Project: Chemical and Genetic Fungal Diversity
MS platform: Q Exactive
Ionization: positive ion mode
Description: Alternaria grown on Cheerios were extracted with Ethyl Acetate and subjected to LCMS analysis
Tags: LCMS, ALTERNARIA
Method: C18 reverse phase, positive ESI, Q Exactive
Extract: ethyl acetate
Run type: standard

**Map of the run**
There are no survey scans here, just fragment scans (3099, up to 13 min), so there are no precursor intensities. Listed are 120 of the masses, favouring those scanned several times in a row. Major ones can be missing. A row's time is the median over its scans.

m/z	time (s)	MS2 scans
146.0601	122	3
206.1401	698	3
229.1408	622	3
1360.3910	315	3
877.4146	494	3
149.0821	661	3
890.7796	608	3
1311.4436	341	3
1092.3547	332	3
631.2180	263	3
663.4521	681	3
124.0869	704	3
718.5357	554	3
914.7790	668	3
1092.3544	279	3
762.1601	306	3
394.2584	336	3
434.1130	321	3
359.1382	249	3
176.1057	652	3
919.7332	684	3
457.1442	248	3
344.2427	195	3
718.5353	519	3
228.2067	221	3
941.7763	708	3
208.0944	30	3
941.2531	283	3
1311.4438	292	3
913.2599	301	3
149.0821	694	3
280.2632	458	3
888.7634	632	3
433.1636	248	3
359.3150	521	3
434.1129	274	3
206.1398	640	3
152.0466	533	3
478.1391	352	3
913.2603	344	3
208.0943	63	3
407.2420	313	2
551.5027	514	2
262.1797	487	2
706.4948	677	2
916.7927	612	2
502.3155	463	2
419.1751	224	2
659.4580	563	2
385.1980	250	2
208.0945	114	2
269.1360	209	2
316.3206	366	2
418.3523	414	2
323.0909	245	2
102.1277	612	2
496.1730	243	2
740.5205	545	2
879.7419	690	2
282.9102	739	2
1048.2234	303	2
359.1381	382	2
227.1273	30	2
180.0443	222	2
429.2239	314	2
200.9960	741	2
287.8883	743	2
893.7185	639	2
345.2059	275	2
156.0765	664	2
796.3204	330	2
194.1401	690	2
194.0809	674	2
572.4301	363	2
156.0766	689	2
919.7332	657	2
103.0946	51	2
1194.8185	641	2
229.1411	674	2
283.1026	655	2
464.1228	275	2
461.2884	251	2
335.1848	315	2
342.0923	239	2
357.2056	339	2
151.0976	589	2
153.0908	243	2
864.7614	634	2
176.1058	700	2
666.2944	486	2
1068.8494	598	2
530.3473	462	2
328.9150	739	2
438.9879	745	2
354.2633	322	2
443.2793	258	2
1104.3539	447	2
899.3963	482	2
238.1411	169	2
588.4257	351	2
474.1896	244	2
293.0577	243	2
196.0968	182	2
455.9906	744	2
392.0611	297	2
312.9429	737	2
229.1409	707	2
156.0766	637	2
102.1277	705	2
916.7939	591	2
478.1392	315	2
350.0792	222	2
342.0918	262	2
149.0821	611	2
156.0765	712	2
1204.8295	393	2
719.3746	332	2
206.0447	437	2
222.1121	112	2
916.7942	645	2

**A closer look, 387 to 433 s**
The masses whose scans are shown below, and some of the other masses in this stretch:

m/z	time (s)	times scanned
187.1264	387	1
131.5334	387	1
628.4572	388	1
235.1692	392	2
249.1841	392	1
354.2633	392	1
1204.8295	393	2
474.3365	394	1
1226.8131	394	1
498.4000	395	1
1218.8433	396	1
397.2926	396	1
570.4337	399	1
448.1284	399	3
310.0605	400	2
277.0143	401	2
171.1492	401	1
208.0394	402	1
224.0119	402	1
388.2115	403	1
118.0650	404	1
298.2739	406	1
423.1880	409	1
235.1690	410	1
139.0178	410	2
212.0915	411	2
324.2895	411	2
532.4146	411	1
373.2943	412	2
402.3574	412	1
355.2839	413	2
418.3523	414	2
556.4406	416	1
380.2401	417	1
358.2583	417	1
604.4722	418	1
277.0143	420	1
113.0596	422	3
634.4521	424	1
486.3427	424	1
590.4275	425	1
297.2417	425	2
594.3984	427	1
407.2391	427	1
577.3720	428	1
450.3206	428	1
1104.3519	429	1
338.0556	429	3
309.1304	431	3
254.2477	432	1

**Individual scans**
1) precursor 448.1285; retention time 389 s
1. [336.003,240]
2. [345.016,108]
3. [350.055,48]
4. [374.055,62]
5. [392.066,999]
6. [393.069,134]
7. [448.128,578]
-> Likely metal adduct ion. Confidence 0.50.

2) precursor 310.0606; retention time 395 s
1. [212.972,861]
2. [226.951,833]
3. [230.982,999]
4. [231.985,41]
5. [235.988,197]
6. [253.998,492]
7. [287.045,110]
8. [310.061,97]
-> Likely inorganic or metal-containing ion. Confidence 0.80.

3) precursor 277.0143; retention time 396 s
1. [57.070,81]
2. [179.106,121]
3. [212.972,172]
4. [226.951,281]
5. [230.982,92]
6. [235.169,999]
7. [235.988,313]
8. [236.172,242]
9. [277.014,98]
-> Likely inorganic or metal-containing ion. This scan alone may not settle the call. Confidence 0.78.

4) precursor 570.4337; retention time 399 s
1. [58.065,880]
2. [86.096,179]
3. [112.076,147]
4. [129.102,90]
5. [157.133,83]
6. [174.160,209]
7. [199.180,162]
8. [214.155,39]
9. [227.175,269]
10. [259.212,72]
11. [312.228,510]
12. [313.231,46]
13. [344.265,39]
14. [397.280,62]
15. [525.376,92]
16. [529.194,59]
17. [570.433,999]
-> Ion formula probably C28H56N7O5+. Confidence 0.58.
Annotated peaks:
  58.065 C3H8N+
  86.096 C5H12N+
  112.076 C6H10NO+
  129.102 C6H13N2O+
  157.133 C8H17N2O+
  174.160 C8H20N3O+
  199.180 C11H23N2O+
  214.155 C10H20N3O2+
  227.175 C12H23N2O2+
  259.212 C12H27N4O2+
  312.228 C16H30N3O3+
  344.265 C16H34N5O3+
  397.280 C20H37N4O4+
  525.376 C26H49N6O5+
  570.433 C28H56N7O5+ precursor

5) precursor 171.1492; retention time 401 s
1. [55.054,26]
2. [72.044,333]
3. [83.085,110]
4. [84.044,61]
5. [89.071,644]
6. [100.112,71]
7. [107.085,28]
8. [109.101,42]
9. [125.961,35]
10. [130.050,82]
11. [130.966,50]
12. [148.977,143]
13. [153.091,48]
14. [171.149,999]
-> Tentatively 3-Cyclohexyl-1,1-dimethylurea, CN(C)C(=O)NC1CCCCC1 (C9H18N2O, [M+H]+). Confidence 0.59.
Ranked candidates for C9H18N2O [M+H]+:
  3-Cyclohexyl-1,1-dimethylurea, CN(C)C(=O)NC1CCCCC1 59%
  something else 41%
Annotated peaks:
  55.054 C4H7+
  72.044 C3H6NO+
  83.085 C6H11+
  84.044 C4H6NO+
  89.071 C3H9N2O+
  100.112 C6H14N+
  107.085 C8H11+
  109.101 C8H13+
  171.149 C9H19N2O+ precursor

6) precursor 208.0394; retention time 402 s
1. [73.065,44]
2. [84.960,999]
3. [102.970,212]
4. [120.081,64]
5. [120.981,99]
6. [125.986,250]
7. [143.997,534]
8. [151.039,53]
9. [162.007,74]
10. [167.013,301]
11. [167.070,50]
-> Likely calcium adduct ion: CaC7H10N3O2+. This scan alone may not settle the call. Confidence 0.79.

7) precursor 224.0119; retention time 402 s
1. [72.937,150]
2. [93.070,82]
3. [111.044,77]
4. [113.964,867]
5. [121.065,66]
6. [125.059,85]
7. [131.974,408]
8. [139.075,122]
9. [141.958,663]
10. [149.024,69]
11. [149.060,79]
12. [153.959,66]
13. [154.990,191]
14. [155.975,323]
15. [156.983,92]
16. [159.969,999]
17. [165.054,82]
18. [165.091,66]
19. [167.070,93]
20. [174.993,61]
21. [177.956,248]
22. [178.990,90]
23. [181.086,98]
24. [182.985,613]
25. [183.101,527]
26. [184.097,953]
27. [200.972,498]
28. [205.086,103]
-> Likely iron adduct ion: FeC7H10N3O2+. Confidence 0.90.

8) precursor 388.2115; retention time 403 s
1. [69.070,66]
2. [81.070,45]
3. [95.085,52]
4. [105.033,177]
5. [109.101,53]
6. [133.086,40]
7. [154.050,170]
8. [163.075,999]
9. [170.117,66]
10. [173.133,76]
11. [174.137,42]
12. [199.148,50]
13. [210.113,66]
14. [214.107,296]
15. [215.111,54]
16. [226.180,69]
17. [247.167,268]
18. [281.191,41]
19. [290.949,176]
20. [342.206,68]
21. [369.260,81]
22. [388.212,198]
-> C22H30NO5+; most likely C22H29NO5 as [M+H]+. No structure assigned. Confidence 0.78.
Annotated peaks:
  69.070 C5H9+
  81.070 C6H9+
  95.085 C7H11+
  105.033 C7H5O+
  109.101 C8H13+
  154.050 C7H8NO3+
  163.075 C10H11O2+
  170.117 C9H16NO2+
  173.133 C13H17+
  199.148 C15H19+
  214.107 C10H16NO4+
  226.180 C13H24NO2+
  342.206 C21H28NO3+
  388.212 C22H30NO5+ precursor

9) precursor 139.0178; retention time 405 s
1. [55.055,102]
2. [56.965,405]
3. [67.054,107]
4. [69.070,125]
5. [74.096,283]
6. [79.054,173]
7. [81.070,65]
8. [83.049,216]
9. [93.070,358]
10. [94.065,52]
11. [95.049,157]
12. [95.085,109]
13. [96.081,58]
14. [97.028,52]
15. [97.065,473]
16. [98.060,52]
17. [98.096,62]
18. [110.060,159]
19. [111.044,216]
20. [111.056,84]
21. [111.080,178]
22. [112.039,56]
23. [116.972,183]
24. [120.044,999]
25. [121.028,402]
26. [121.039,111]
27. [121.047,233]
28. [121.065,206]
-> Likely calcium adduct ion: CaC4H7N2O+. This scan alone may not settle the call. Confidence 0.77.

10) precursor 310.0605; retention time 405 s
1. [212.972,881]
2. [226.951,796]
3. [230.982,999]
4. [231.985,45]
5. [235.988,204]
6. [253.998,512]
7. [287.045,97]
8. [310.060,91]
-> Likely inorganic or metal-containing ion. Confidence 0.80.

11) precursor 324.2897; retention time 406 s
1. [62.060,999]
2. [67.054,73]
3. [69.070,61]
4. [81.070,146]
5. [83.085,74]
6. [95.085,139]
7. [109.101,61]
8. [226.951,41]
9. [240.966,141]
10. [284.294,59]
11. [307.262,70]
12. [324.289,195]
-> Probably NAE 18:2, C20H37NO2, as [M+H]+. Confidence 0.85.
Annotated peaks:
  62.060 C2H8NO+
  67.054 C5H7+
  69.070 C5H9+
  81.070 C6H9+
  83.085 C6H11+
  95.085 C7H11+
  109.101 C8H13+
  307.262 C20H35O2+
  324.289 C20H38NO2+ precursor

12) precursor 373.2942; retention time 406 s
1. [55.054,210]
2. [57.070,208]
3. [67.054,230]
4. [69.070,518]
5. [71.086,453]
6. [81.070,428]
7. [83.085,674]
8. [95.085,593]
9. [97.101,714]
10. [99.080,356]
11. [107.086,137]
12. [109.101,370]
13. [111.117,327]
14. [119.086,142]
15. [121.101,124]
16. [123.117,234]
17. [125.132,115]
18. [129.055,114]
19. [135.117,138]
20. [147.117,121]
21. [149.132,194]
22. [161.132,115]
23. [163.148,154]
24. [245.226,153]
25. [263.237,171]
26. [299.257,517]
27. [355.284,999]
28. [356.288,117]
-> Probably MG 18:1;O, C21H40O5, as [M+H]+. Confidence 0.88.
Annotated peaks:
  55.054 C4H7+
  57.070 C4H9+
  67.054 C5H7+
  69.070 C5H9+
  71.086 C5H11+
  81.070 C6H9+
  83.085 C6H11+
  95.085 C7H11+
  97.101 C7H13+
  99.080 C6H11O+
  107.086 C8H11+
  109.101 C8H13+
  111.117 C8H15+
  119.086 C9H11+
  121.101 C9H13+
  123.117 C9H15+
  125.132 C9H17+
  129.055 C6H9O3+
  135.117 C10H15+
  147.117 C11H15+
  149.132 C11H17+
  161.132 C12H17+
  163.148 C12H19+
  245.226 C18H29+
  263.237 C18H31O+
  299.257 C18H35O3+
  355.284 C21H39O4+

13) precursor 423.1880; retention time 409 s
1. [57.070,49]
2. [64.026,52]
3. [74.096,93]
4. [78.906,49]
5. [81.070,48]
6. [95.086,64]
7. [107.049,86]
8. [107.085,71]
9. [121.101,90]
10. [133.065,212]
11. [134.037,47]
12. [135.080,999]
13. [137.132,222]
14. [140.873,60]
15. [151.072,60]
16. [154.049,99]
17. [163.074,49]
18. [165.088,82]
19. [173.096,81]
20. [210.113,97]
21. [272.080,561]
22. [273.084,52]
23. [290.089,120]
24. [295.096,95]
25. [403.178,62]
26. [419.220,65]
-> Low-mass fragments fit 137.132 C10H17+, 135.080 C9H11O+, 121.101 C9H13+, 107.085 C8H11+, 107.049 C7H7O+, 95.086 C7H11+, 74.096 C4H12N+. Formula: undetermined. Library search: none.

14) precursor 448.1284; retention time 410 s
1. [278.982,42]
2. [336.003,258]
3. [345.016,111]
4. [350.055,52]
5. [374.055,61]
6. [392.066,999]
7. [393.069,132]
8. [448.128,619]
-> Likely metal adduct ion. Confidence 0.50.

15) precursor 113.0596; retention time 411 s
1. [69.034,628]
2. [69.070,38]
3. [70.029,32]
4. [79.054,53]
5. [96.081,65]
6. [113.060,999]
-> Tentatively (Hydroxyethyl)methacrylate, C=C(C)C(=O)OCCO (C6H10O3, [M+H-H2O]+). Confidence 0.67.
Ranked candidates for C6H10O3 [M+H-H2O]+:
  (Hydroxyethyl)methacrylate, C=C(C)C(=O)OCCO 67%
  something else 33%
Annotated peaks:
  69.034 C4H5O+
  69.070 C5H9+
  113.060 C6H9O2+ precursor

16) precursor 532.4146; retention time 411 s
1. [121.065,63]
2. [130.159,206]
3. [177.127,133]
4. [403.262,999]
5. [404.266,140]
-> Ion formula probably C36H54NO2+. Confidence 0.51.
Annotated peaks:
  121.065 C8H9O+
  130.159 C8H20N+
  177.127 C12H17O+
  403.262 C28H35O2+

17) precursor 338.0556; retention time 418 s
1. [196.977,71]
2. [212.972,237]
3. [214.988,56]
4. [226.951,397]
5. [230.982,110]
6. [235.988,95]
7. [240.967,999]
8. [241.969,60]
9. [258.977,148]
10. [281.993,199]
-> Likely inorganic or metal-containing ion. Confidence 0.80.

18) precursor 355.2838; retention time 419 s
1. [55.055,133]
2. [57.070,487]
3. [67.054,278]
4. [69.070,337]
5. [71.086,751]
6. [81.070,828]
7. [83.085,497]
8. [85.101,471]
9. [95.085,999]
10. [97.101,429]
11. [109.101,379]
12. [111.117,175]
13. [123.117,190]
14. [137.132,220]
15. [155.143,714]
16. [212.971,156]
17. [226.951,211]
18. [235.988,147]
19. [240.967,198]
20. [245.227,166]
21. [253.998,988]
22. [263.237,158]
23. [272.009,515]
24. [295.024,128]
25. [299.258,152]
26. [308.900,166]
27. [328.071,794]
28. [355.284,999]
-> This mass peaks at the same time as that of scan 12, and the two masses fit one molecule, C21H40O5, as [M+H]+ there and [M+H-H2O]+ here. So this ion is probably C21H39O4+.
Annotated peaks:
  55.055 C4H7+
  57.070 C4H9+
  67.054 C5H7+
  69.070 C5H9+
  71.086 C5H11+
  81.070 C6H9+
  83.085 C6H11+
  85.101 C6H13+
  95.085 C7H11+
  97.101 C7H13+
  109.101 C8H13+
  111.117 C8H15+
  123.117 C9H15+
  137.132 C10H17+
  155.143 C10H19O+
  245.227 C18H29+
  263.237 C18H31O+
  299.258 C18H35O3+
  355.284 C21H39O4+ precursor

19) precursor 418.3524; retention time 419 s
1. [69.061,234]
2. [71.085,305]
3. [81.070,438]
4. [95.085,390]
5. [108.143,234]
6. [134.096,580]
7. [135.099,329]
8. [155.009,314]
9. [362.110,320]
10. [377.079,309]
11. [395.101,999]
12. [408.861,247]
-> Ion formula probably C23H48NO5+. Much of the strong signal is not assigned to this ion.

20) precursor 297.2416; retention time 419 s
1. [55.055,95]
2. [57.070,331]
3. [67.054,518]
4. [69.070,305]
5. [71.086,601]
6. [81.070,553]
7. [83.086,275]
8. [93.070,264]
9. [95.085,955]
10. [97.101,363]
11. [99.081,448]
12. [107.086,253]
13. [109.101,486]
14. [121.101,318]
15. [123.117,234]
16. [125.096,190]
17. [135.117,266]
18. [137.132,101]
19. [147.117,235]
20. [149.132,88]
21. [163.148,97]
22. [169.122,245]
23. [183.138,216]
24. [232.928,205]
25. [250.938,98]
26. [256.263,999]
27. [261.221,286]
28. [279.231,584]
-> Composition C18H33O3+; not identified further. Confidence 1.00.
Annotated peaks:
  55.055 C4H7+
  57.070 C4H9+
  67.054 C5H7+
  69.070 C5H9+
  71.086 C5H11+
  81.070 C6H9+
  83.086 C6H11+
  93.070 C7H9+
  95.085 C7H11+
  97.101 C7H13+
  99.081 C6H11O+
  107.086 C8H11+
  109.101 C8H13+
  121.101 C9H13+
  123.117 C9H15+
  125.096 C8H13O+
  135.117 C10H15+
  137.132 C10H17+
  147.117 C11H15+
  149.132 C11H17+
  163.148 C12H19+
  169.122 C10H17O2+
  183.138 C11H19O2+
  261.221 C18H29O+
  279.231 C18H31O2+

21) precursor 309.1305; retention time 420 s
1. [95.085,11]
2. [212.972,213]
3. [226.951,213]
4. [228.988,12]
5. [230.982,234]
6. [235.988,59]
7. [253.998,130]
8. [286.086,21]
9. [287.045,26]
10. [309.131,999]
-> Ion formula probably C14H22NaO6+. This scan alone may not settle the call.

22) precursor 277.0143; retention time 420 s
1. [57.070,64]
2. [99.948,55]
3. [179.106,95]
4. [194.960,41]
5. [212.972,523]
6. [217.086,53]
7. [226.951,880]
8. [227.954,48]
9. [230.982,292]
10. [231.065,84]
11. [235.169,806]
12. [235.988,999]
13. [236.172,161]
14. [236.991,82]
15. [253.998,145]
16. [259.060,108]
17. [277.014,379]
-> Likely inorganic or metal-containing ion. Confidence 0.80.

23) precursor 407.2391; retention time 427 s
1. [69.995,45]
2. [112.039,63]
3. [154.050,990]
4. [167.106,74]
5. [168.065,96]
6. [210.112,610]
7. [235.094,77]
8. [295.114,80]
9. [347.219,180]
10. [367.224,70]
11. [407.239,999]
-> Mass differences fit C2H4O2 to 347.219. Low-mass fragments fit 168.065 C8H10NO3+, 154.050 C7H8NO3+, 112.039 C5H6NO2+. Formula: undetermined. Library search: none.

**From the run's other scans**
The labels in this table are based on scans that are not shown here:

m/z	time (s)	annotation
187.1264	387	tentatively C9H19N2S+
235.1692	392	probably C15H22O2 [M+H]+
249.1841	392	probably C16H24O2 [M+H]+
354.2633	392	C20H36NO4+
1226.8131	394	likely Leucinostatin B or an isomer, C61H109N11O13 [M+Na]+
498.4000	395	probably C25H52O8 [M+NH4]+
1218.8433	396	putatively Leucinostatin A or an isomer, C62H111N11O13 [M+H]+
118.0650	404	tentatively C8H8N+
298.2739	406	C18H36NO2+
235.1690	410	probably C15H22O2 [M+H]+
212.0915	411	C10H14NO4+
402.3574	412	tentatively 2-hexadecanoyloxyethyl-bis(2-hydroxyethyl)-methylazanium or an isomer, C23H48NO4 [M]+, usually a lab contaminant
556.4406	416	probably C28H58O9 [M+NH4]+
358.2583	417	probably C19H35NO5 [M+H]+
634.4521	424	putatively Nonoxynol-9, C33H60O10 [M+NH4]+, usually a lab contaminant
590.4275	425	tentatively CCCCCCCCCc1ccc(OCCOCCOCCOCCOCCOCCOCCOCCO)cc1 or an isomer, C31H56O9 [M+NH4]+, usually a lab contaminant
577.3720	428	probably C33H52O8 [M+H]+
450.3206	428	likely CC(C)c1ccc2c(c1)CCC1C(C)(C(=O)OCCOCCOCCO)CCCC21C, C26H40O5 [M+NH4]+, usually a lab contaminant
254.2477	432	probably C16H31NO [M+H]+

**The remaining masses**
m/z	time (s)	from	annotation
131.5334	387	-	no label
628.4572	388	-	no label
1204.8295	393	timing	probably [M+H]+ of the molecule that gives 1226.8131 (likely Leucinostatin B or an isomer)
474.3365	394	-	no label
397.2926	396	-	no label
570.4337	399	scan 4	tentatively C28H56N7O5+
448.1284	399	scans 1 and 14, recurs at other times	probably a metal adduct ion (perhaps background, or a peak's tail)
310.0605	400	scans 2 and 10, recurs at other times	probably an inorganic or metal-containing ion (perhaps background, or a peak's tail)
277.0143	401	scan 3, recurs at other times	probably an inorganic or metal-containing ion (perhaps background, or a peak's tail)
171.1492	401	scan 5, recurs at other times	tentatively 3-Cyclohexyl-1,1-dimethylurea, C9H18N2O [M+H]+ (perhaps background, or a peak's tail)
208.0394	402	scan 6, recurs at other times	probably a calcium adduct ion (perhaps background, or a peak's tail)
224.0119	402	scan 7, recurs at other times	probably an iron adduct ion (perhaps background, or a peak's tail)
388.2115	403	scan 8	probably C22H29NO5 [M+H]+
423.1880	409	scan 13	no label
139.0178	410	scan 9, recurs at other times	probably a calcium adduct ion (perhaps background, or a peak's tail)
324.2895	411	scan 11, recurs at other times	likely NAE 18:2, C20H37NO2 [M+H]+ (perhaps background, or a peak's tail)
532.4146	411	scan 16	tentatively C36H54NO2+
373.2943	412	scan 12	likely MG 18:1;O, C21H40O5 [M+H]+
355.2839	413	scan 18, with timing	probably [M+H-H2O]+ of the molecule that gives 373.2943 (likely MG 18:1;O)
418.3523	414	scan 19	tentatively C23H48NO5+ (the spectrum may be mixed)
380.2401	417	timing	probably [M+Na]+ of the molecule that gives 358.2583 (C19H35NO5)
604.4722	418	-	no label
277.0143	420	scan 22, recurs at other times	probably an inorganic or metal-containing ion (perhaps background, or a peak's tail)
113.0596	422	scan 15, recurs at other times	tentatively (Hydroxyethyl)methacrylate, C6H10O3 [M+H-H2O]+, usually a lab contaminant (perhaps background, or a peak's tail)
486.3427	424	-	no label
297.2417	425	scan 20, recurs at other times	C18H33O3+ (perhaps background, or a peak's tail)
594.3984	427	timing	probably [M+NH4]+ of the molecule that gives 577.3720 (C33H52O8)
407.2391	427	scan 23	no label
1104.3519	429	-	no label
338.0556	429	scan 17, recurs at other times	probably an inorganic or metal-containing ion (perhaps background, or a peak's tail)
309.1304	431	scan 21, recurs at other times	tentatively C14H22NaO6+ (perhaps background, or a peak's tail)

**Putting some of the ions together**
- At 394 s, 2 masses probably come from one molecule, likely Leucinostatin B or an isomer (C61H109N11O13): 1226.8131 [M+Na]+ and 1204.8295 [M+H]+.
- At 412 s, 2 masses probably come from one molecule, likely MG 18:1;O (C21H40O5): 373.2943 [M+H]+ and 355.2839 [M+H-H2O]+.
- At 417 s, 2 masses probably come from one molecule, C19H35NO5: 358.2583 [M+H]+ and 380.2401 [M+Na]+.
- At 428 s, 2 masses probably come from one molecule, C33H52O8: 577.3720 [M+H]+ and 594.3984 [M+NH4]+.